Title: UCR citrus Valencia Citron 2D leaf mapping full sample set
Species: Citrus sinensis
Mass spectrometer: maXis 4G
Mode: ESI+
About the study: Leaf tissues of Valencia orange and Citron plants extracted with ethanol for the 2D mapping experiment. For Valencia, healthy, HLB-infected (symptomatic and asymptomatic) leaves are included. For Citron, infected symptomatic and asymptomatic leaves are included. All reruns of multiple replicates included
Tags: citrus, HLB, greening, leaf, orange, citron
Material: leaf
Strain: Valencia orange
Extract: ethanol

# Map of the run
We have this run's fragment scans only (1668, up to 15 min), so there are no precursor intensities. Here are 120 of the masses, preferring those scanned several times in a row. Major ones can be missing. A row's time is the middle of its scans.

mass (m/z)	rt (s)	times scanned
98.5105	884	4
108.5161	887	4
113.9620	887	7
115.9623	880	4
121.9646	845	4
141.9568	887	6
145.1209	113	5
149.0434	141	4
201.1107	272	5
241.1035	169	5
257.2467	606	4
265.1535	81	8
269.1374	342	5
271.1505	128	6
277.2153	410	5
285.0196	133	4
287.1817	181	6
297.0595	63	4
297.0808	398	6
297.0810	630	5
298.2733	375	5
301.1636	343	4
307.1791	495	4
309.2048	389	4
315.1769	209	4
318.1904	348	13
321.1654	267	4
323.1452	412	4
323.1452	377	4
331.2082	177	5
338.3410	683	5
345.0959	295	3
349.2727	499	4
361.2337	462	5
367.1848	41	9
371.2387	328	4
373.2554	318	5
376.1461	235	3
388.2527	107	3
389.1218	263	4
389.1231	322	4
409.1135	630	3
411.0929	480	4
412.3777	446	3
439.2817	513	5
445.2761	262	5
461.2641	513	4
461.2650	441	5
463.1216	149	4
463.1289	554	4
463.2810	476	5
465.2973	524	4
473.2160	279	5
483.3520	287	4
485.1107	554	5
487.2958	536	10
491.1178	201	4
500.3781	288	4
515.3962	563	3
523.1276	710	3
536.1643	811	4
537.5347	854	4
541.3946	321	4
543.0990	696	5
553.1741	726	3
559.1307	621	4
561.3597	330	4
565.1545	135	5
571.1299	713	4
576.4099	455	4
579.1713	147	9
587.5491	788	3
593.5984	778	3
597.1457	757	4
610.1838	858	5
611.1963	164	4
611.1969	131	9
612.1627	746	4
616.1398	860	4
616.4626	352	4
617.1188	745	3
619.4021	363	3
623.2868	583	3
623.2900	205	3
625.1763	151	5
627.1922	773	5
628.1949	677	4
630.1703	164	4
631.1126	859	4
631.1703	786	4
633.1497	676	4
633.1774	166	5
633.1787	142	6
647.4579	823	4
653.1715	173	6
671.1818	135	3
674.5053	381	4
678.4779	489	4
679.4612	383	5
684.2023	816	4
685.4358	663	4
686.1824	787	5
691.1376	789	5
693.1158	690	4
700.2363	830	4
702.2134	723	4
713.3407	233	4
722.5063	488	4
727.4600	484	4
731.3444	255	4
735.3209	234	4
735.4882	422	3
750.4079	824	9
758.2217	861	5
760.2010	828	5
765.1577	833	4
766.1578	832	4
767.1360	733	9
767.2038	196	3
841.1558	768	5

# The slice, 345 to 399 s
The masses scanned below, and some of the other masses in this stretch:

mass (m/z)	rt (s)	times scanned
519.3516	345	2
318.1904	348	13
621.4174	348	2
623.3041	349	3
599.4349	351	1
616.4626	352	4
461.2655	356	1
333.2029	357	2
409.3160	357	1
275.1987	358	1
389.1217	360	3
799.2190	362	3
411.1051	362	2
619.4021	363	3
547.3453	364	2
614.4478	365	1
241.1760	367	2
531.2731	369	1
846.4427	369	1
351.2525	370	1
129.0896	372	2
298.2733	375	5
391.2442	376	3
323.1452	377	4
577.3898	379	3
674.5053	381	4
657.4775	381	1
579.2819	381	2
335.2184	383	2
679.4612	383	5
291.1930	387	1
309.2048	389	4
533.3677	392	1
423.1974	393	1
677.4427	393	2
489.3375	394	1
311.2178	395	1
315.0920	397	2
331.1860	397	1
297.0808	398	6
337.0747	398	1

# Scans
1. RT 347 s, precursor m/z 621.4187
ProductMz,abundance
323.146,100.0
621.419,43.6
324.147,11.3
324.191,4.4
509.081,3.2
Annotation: Tentatively PPG (10), CC(O)COC(C)COC(C)COC(C)COC(C)COC(C)COC(C)COC(C)COC(C)COC(C)CO (C30H62O11, [M+Na]+). Likely class: Organooxygen compounds. Another ion of the same compound would help confirm this.

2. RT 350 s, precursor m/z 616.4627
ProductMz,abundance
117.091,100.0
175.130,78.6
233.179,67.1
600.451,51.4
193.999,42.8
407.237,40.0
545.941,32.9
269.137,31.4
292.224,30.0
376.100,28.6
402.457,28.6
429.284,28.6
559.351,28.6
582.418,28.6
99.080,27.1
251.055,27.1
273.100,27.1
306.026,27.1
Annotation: Appears at about the same time as scan 1, and the two masses fit one molecule, C30H62O11, as [M+Na]+ there and [M+NH4]+ here. That would make the ion C30H66NO11+.

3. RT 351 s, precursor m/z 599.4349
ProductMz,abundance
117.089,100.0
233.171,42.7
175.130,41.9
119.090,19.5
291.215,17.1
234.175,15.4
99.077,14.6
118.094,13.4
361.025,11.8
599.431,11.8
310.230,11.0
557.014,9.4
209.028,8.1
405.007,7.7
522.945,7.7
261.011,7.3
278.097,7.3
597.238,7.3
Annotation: Elutes with scan 1, and together they fit one molecule, C30H62O11, as [M+Na]+ there and [M+H]+ here. So this ion is probably C30H63O11+.

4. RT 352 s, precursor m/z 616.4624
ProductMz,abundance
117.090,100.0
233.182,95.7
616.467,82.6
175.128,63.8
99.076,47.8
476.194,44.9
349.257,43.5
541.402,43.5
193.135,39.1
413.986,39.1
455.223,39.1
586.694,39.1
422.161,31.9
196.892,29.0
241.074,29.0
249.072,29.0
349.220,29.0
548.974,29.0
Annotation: Appears at about the same time as scan 1, and the two masses fit one molecule, C30H62O11, as [M+Na]+ there and [M+NH4]+ here. So this ion is probably C30H66NO11+.

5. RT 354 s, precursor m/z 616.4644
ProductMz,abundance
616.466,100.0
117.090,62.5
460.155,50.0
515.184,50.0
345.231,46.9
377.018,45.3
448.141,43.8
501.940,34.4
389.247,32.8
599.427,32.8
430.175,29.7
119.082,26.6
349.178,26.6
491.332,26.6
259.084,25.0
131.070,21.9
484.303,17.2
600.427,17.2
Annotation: Appears at about the same time as scan 1, and the two masses fit one molecule, C30H62O11, as [M+Na]+ there and [M+NH4]+ here. So this ion is probably C30H66NO11+.

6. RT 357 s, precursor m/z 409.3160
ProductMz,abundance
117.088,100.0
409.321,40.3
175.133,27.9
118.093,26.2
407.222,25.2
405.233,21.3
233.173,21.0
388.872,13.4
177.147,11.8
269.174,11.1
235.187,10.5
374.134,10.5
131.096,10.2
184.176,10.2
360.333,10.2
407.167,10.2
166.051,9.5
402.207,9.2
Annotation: Ion formula probably C21H45O7+. This scan alone may not settle the call. Much of the strong signal is not assigned to this ion.

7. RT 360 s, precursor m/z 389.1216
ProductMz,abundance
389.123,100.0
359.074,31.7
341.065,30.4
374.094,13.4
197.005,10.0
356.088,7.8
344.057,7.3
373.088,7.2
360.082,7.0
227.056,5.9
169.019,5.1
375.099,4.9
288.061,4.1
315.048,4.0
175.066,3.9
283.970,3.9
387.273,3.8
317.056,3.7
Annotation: [M+H]+ of C20H20O8; a weak lead is 5-Demethylnobiletin, COc1ccc(-c2cc(=O)c3c(O)c(OC)c(OC)c(OC)c3o2)cc1OC or something close to it. Likely class: Flavonoids.
Fragment ions: 227.056: C10H11O6+ (loss of C10H10O2); 315.048: C16H11O7+ (loss of C4H10O); 341.065: C18H13O7+; 359.074: C18H15O8+ (loss of C2H6); 373.088: C19H17O8+ (loss of CH4); 389.123: C20H21O8+ (precursor)
Structure candidates for C20H20O8 [M+H]+, most likely first: 5-Demethylnobiletin, COc1ccc(-c2cc(=O)c3c(O)c(OC)c(OC)c(OC)c3o2)cc1OC, p=0.14; UNII-8YB4C23QVN, COc1ccc(-c2cc(=O)c3c(OC)c(OC)c(O)c(OC)c3o2)cc1OC, p=0.07; none of these, p=0.79

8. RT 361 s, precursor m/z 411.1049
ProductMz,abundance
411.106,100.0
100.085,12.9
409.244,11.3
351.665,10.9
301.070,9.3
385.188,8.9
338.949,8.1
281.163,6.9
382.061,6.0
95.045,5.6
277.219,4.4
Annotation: Comes out with scan 7, and the two masses fit one molecule, C20H20O8, as [M+H]+ there and [M+Na]+ here. So this ion is probably C20H20NaO8+.

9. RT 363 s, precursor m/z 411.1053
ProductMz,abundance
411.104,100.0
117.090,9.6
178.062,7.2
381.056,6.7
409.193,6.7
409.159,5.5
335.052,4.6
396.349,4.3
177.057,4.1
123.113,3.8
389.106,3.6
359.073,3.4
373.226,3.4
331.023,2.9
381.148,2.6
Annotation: Elutes with scan 7, and together they fit one molecule, C20H20O8, as [M+H]+ there and [M+Na]+ here. That would make the ion C20H20NaO8+.
Fragment ions: 117.090: C6H13O2+; 381.056: C18H14NaO8+ (loss of C2H6); 411.104: C20H20NaO8+ (precursor)
Structure candidates for C20H20O8 [M+Na]+, most likely first: 5-Demethylnobiletin, COc1ccc(-c2cc(=O)c3c(O)c(OC)c(OC)c(OC)c3o2)cc1OC, p=0.09; Artemetin, COc1ccc(-c2oc3cc(OC)c(OC)c(O)c3c(=O)c2OC)cc1OC, p=0.04; none of these, p=0.87

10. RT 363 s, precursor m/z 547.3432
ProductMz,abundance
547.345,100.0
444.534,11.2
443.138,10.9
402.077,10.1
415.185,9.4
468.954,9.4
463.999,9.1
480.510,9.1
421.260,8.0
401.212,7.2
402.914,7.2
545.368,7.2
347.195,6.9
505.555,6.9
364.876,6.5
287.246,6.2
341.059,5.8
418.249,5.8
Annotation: Ion formula probably C26H52NaO10+. Another ion of the same compound would help confirm this.

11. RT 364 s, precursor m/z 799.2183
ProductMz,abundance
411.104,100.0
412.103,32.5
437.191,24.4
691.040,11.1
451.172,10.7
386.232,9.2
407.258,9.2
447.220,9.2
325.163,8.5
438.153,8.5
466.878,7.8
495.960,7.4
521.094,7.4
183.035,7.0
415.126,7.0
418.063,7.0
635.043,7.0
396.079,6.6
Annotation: Appears at about the same time as scan 7, and together they fit one molecule, C20H20O8, as [M+H]+ there and [2M+Na]+ here. So this ion is probably C40H40NaO16+.
Fragment ions: 415.126: C27H20NaO3+; 521.094: C23H21O14+

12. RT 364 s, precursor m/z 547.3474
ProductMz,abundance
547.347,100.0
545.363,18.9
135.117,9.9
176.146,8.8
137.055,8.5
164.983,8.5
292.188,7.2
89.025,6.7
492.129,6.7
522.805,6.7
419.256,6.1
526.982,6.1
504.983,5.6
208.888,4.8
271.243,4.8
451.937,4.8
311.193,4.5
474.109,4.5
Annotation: Ion formula probably C26H52NaO10+. Another ion of the same compound would help confirm this.

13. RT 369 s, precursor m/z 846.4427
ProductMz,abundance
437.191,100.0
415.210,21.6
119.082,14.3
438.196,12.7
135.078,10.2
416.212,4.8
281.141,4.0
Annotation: Likely Dimethyldibenzylidene sorbitol, Cc1ccc(C2OC3COC(c4ccc(C)c(C)c4)OC3C(C(O)CO)O2)cc1C or a close isomer (C24H30O6, [2M+NH4]+). Another ion of the same compound would help confirm this.
Fragment ions: 415.210: C24H31O6+

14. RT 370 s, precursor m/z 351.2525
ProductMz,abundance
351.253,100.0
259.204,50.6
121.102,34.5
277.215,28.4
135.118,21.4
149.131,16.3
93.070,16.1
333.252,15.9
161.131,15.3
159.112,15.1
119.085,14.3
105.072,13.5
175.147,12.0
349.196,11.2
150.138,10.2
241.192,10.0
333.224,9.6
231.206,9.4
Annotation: C21H35O4+; most likely C21H34O4 as [M+H]+. No structure assigned.

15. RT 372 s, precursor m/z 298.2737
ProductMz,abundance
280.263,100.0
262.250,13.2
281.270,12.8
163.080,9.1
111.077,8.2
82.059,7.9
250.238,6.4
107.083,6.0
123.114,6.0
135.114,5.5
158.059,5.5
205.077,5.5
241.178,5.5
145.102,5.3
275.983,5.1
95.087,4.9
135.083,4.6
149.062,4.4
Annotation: C18H36NO2+; most likely C18H35NO2 as [M+H]+. No structure assigned.
Fragment ions: 262.250: C18H32N+ (loss of 2 H2O); 280.263: C18H34NO+ (loss of H2O)

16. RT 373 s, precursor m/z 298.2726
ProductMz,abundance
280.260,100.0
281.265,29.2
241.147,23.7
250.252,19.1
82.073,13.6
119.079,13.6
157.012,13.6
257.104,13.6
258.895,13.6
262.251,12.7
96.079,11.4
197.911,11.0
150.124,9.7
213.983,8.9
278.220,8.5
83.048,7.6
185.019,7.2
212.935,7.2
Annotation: C18H36NO2+; most likely C18H35NO2 as [M+H]+. No structure assigned. Much of the strong signal is not assigned to this ion.

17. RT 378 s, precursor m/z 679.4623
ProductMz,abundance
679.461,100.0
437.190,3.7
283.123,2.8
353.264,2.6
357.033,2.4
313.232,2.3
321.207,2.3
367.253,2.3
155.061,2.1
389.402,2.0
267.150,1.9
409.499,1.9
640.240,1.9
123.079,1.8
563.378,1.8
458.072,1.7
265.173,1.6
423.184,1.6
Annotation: Ion formula probably C33H68NaO12+. Another ion of the same compound would help confirm this.

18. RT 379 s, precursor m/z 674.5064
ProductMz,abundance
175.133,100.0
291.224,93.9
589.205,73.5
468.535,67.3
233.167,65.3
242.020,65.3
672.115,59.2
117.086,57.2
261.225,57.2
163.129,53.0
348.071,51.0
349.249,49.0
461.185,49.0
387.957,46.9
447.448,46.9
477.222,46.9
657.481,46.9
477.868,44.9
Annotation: Ion formula probably C33H72NO12+. Another ion of the same compound would help confirm this. Much of the strong signal is not assigned to this ion.

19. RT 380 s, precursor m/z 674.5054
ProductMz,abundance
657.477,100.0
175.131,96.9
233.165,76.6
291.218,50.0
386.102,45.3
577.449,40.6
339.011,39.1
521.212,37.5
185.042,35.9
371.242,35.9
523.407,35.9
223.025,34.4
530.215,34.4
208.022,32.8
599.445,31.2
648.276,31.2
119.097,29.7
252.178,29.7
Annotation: Ion formula probably C33H72NO12+. Another ion of the same compound would help confirm this.

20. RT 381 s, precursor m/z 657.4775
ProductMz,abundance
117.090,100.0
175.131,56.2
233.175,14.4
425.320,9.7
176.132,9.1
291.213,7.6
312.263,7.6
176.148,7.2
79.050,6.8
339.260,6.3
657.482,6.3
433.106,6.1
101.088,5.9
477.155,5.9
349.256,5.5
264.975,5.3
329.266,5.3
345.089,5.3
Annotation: [M+H]+ of C33H68O12, probably PPG (11), CC(O)COC(C)COC(C)COC(C)COC(C)COC(C)COC(C)COC(C)COC(C)COC(C)COC(C)CO. Likely class: Organooxygen compounds.
Fragment ions: 117.090: C6H13O2+; 233.175: C12H25O4+; 329.266: C19H37O4+; 349.256: C18H37O6+; 657.482: C33H69O12+ (precursor)
Structure candidates for C33H68O12 [M+H]+, most likely first: PPG (11), CC(O)COC(C)COC(C)COC(C)COC(C)COC(C)COC(C)COC(C)COC(C)COC(C)COC(C)CO, p=0.83; none of these, p=0.17

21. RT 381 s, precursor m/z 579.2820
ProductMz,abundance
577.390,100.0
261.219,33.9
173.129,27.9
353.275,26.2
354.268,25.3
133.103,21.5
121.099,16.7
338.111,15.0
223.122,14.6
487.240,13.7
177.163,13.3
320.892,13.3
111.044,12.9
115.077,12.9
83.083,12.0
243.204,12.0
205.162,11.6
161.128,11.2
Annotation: Ion formula probably C27H47O11S+. This scan alone may not settle the call. Much of the strong signal is not assigned to this ion.

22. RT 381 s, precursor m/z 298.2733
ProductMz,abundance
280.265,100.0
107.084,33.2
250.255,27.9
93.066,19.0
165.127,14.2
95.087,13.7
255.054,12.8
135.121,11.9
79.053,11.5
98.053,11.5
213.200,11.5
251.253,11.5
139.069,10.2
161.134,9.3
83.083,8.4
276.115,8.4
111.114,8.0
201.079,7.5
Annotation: C18H36NO2+; most likely C18H35NO2 as [M+H]+. No structure assigned.
Fragment ions: 79.053: C6H7+; 107.084: C8H11+; 280.265: C18H34NO+ (loss of H2O)

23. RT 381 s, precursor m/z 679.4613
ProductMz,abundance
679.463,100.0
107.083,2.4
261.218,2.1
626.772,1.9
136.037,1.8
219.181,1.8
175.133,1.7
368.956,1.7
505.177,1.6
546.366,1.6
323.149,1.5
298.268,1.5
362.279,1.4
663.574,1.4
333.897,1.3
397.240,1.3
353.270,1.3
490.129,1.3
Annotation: Appears at about the same time as scan 20, and the two masses fit one molecule, C33H68O12, as [M+H]+ there and [M+Na]+ here. So this ion is probably C33H68NaO12+.

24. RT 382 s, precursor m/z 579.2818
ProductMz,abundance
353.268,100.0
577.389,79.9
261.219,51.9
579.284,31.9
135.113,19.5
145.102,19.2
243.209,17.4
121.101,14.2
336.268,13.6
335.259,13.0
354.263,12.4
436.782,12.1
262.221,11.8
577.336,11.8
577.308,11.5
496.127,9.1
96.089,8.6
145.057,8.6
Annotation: Ion formula probably C27H47O11S+. This scan alone may not settle the call.
Fragment ions: 121.101: C9H13+; 145.102: C11H13+; 243.209: C18H27+; 261.219: C18H29O+; 353.268: C21H37O4+; 579.284: C27H47O11S+ (precursor)

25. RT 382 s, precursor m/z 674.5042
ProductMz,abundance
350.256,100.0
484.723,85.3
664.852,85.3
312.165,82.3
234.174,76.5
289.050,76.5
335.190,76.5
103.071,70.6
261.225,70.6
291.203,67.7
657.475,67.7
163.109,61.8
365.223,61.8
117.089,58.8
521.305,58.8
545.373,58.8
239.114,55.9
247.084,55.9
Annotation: Comes out with scan 20, and together they fit one molecule, C33H68O12, as [M+H]+ there and [M+NH4]+ here. So this ion is probably C33H72NO12+.

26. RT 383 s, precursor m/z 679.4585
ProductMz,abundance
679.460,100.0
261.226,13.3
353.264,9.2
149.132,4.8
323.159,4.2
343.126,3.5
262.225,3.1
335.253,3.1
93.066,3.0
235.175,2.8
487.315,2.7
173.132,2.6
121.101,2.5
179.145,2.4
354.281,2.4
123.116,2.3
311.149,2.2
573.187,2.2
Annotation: Appears at about the same time as scan 20, and the two masses fit one molecule, C33H68O12, as [M+H]+ there and [M+Na]+ here. The ion is then C33H68NaO12+.

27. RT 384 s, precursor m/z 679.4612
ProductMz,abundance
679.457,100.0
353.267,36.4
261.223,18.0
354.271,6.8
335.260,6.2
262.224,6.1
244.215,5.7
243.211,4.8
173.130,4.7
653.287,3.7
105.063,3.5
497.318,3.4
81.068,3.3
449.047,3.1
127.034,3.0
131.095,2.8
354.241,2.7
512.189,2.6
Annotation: Comes out with scan 20, and together they fit one molecule, C33H68O12, as [M+H]+ there and [M+Na]+ here. [M+Na]+ of C33H68O12, probably PPG (11), CC(O)COC(C)COC(C)COC(C)COC(C)COC(C)COC(C)COC(C)COC(C)COC(C)COC(C)CO. Another ion of the same compound would help confirm this.
Fragment ions: 243.211: C18H27+; 679.457: C33H68NaO12+ (precursor)

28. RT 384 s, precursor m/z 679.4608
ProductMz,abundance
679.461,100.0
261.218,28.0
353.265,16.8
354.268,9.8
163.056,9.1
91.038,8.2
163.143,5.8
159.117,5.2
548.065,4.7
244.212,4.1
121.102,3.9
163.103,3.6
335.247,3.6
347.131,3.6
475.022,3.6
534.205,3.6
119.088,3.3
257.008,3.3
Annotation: Comes out with scan 20, and the two masses fit one molecule, C33H68O12, as [M+H]+ there and [M+Na]+ here. Tentatively PPG (11), CC(O)COC(C)COC(C)COC(C)COC(C)COC(C)COC(C)COC(C)COC(C)COC(C)COC(C)CO (C33H68O12, [M+Na]+). Another ion of the same compound would help confirm this.
Fragment ions: 91.038: C3H7O3+; 159.117: C12H15+; 679.461: C33H68NaO12+ (precursor)

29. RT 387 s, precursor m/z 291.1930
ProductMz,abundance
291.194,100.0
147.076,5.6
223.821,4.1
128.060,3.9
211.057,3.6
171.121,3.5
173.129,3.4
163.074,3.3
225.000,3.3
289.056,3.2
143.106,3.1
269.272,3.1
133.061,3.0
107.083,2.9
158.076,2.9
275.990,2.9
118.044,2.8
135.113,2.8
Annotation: Ion formula probably C18H27O3+. This scan alone may not settle the call.

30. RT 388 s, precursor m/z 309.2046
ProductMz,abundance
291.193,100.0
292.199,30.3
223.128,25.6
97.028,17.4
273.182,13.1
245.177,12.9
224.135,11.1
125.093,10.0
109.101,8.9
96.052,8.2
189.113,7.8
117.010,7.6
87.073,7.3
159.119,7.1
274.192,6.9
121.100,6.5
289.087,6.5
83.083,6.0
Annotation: C18H29O4+; most likely C18H28O4 as [M+H]+. No structure assigned. This scan alone may not settle the call.
Fragment ions: 97.028: C5H5O2+; 109.101: C8H13+; 121.100: C9H13+ (loss of C9H16O4); 189.113: C9H17O4+ (loss of C9H12); 273.182: C18H25O2+ (loss of 2 H2O); 291.193: C18H27O3+ (loss of H2O)

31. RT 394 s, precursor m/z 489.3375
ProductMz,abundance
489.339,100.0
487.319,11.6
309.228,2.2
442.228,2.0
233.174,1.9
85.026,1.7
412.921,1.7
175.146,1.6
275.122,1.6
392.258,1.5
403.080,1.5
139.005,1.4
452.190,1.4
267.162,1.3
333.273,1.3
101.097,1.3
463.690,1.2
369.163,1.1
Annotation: Ion formula probably C24H50NaO8+. Another ion of the same compound would help confirm this.

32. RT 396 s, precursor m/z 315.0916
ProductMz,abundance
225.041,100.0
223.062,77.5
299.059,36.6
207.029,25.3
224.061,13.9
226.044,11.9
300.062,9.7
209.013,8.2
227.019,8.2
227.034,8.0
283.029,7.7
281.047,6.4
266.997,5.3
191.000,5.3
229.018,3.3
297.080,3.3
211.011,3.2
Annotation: Reads as siloxane background ion.

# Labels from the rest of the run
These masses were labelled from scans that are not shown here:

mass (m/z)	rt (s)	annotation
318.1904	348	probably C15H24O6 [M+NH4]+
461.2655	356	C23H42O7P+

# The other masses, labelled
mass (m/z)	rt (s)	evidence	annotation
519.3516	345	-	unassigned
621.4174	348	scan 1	tentatively PPG (10), C30H62O11 [M+Na]+, usually a lab contaminant
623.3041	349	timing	probably [2M+Na]+ of the molecule that gives 318.1904 (C15H24O6)
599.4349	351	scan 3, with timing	probably [M+H]+ of the molecule that gives 621.4174 (tentatively PPG (10)), usually a lab contaminant
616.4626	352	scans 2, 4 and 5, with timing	probably [M+NH4]+ of the molecule that gives 621.4174 (tentatively PPG (10)), usually a lab contaminant
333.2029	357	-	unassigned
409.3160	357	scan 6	tentatively C21H45O7+ (the spectrum may be mixed)
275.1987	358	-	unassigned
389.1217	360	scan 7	tentatively 5-Demethylnobiletin or an isomer, C20H20O8 [M+H]+
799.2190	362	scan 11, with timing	probably [2M+Na]+ of the molecule that gives 389.1217 (tentatively 5-Demethylnobiletin or an isomer)
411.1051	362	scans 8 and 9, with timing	probably [M+Na]+ of the molecule that gives 389.1217 (tentatively 5-Demethylnobiletin or an isomer)
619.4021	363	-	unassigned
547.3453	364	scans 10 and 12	tentatively C26H52NaO10+
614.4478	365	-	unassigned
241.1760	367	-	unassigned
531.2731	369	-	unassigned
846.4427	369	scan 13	likely Dimethyldibenzylidene sorbitol or an isomer, C24H30O6 [2M+NH4]+
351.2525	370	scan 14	probably C21H34O4 [M+H]+
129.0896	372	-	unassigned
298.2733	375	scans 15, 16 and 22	probably C18H35NO2 [M+H]+
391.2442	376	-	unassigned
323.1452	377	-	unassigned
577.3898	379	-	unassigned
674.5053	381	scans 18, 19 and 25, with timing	probably [M+NH4]+ of the molecule that gives 657.4775 (likely PPG (11)), usually a lab contaminant
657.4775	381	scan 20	likely PPG (11), C33H68O12 [M+H]+, usually a lab contaminant
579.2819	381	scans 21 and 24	tentatively C27H47O11S+ (the spectrum may be mixed)
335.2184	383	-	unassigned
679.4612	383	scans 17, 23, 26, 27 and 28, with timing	probably [M+Na]+ of the molecule that gives 657.4775 (likely PPG (11)), usually a lab contaminant
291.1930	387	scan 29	tentatively C18H27O3+
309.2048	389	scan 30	probably C18H28O4 [M+H]+
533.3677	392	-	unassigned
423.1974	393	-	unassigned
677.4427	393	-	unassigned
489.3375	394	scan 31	tentatively C24H50NaO8+
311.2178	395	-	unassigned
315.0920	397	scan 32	probably a siloxane background ion
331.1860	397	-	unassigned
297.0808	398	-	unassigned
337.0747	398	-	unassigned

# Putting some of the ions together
- At 348 s, 2 masses probably come from one molecule, C15H24O6: 318.1904 [M+NH4]+ and 623.3041 [2M+Na]+.
- At 348 s, 3 masses probably come from one molecule, tentatively PPG (10) (C30H62O11), usually a lab contaminant: 621.4174 [M+Na]+, 599.4349 [M+H]+ and 616.4626 [M+NH4]+.
- At 360 s, 3 masses probably come from one molecule, tentatively 5-Demethylnobiletin or an isomer (C20H20O8): 389.1217 [M+H]+, 411.1051 [M+Na]+ and 799.2190 [2M+Na]+.
- At 381 s, 3 masses probably come from one molecule, likely PPG (11) (C33H68O12), usually a lab contaminant: 657.4775 [M+H]+, 679.4612 [M+Na]+ and 674.5053 [M+NH4]+.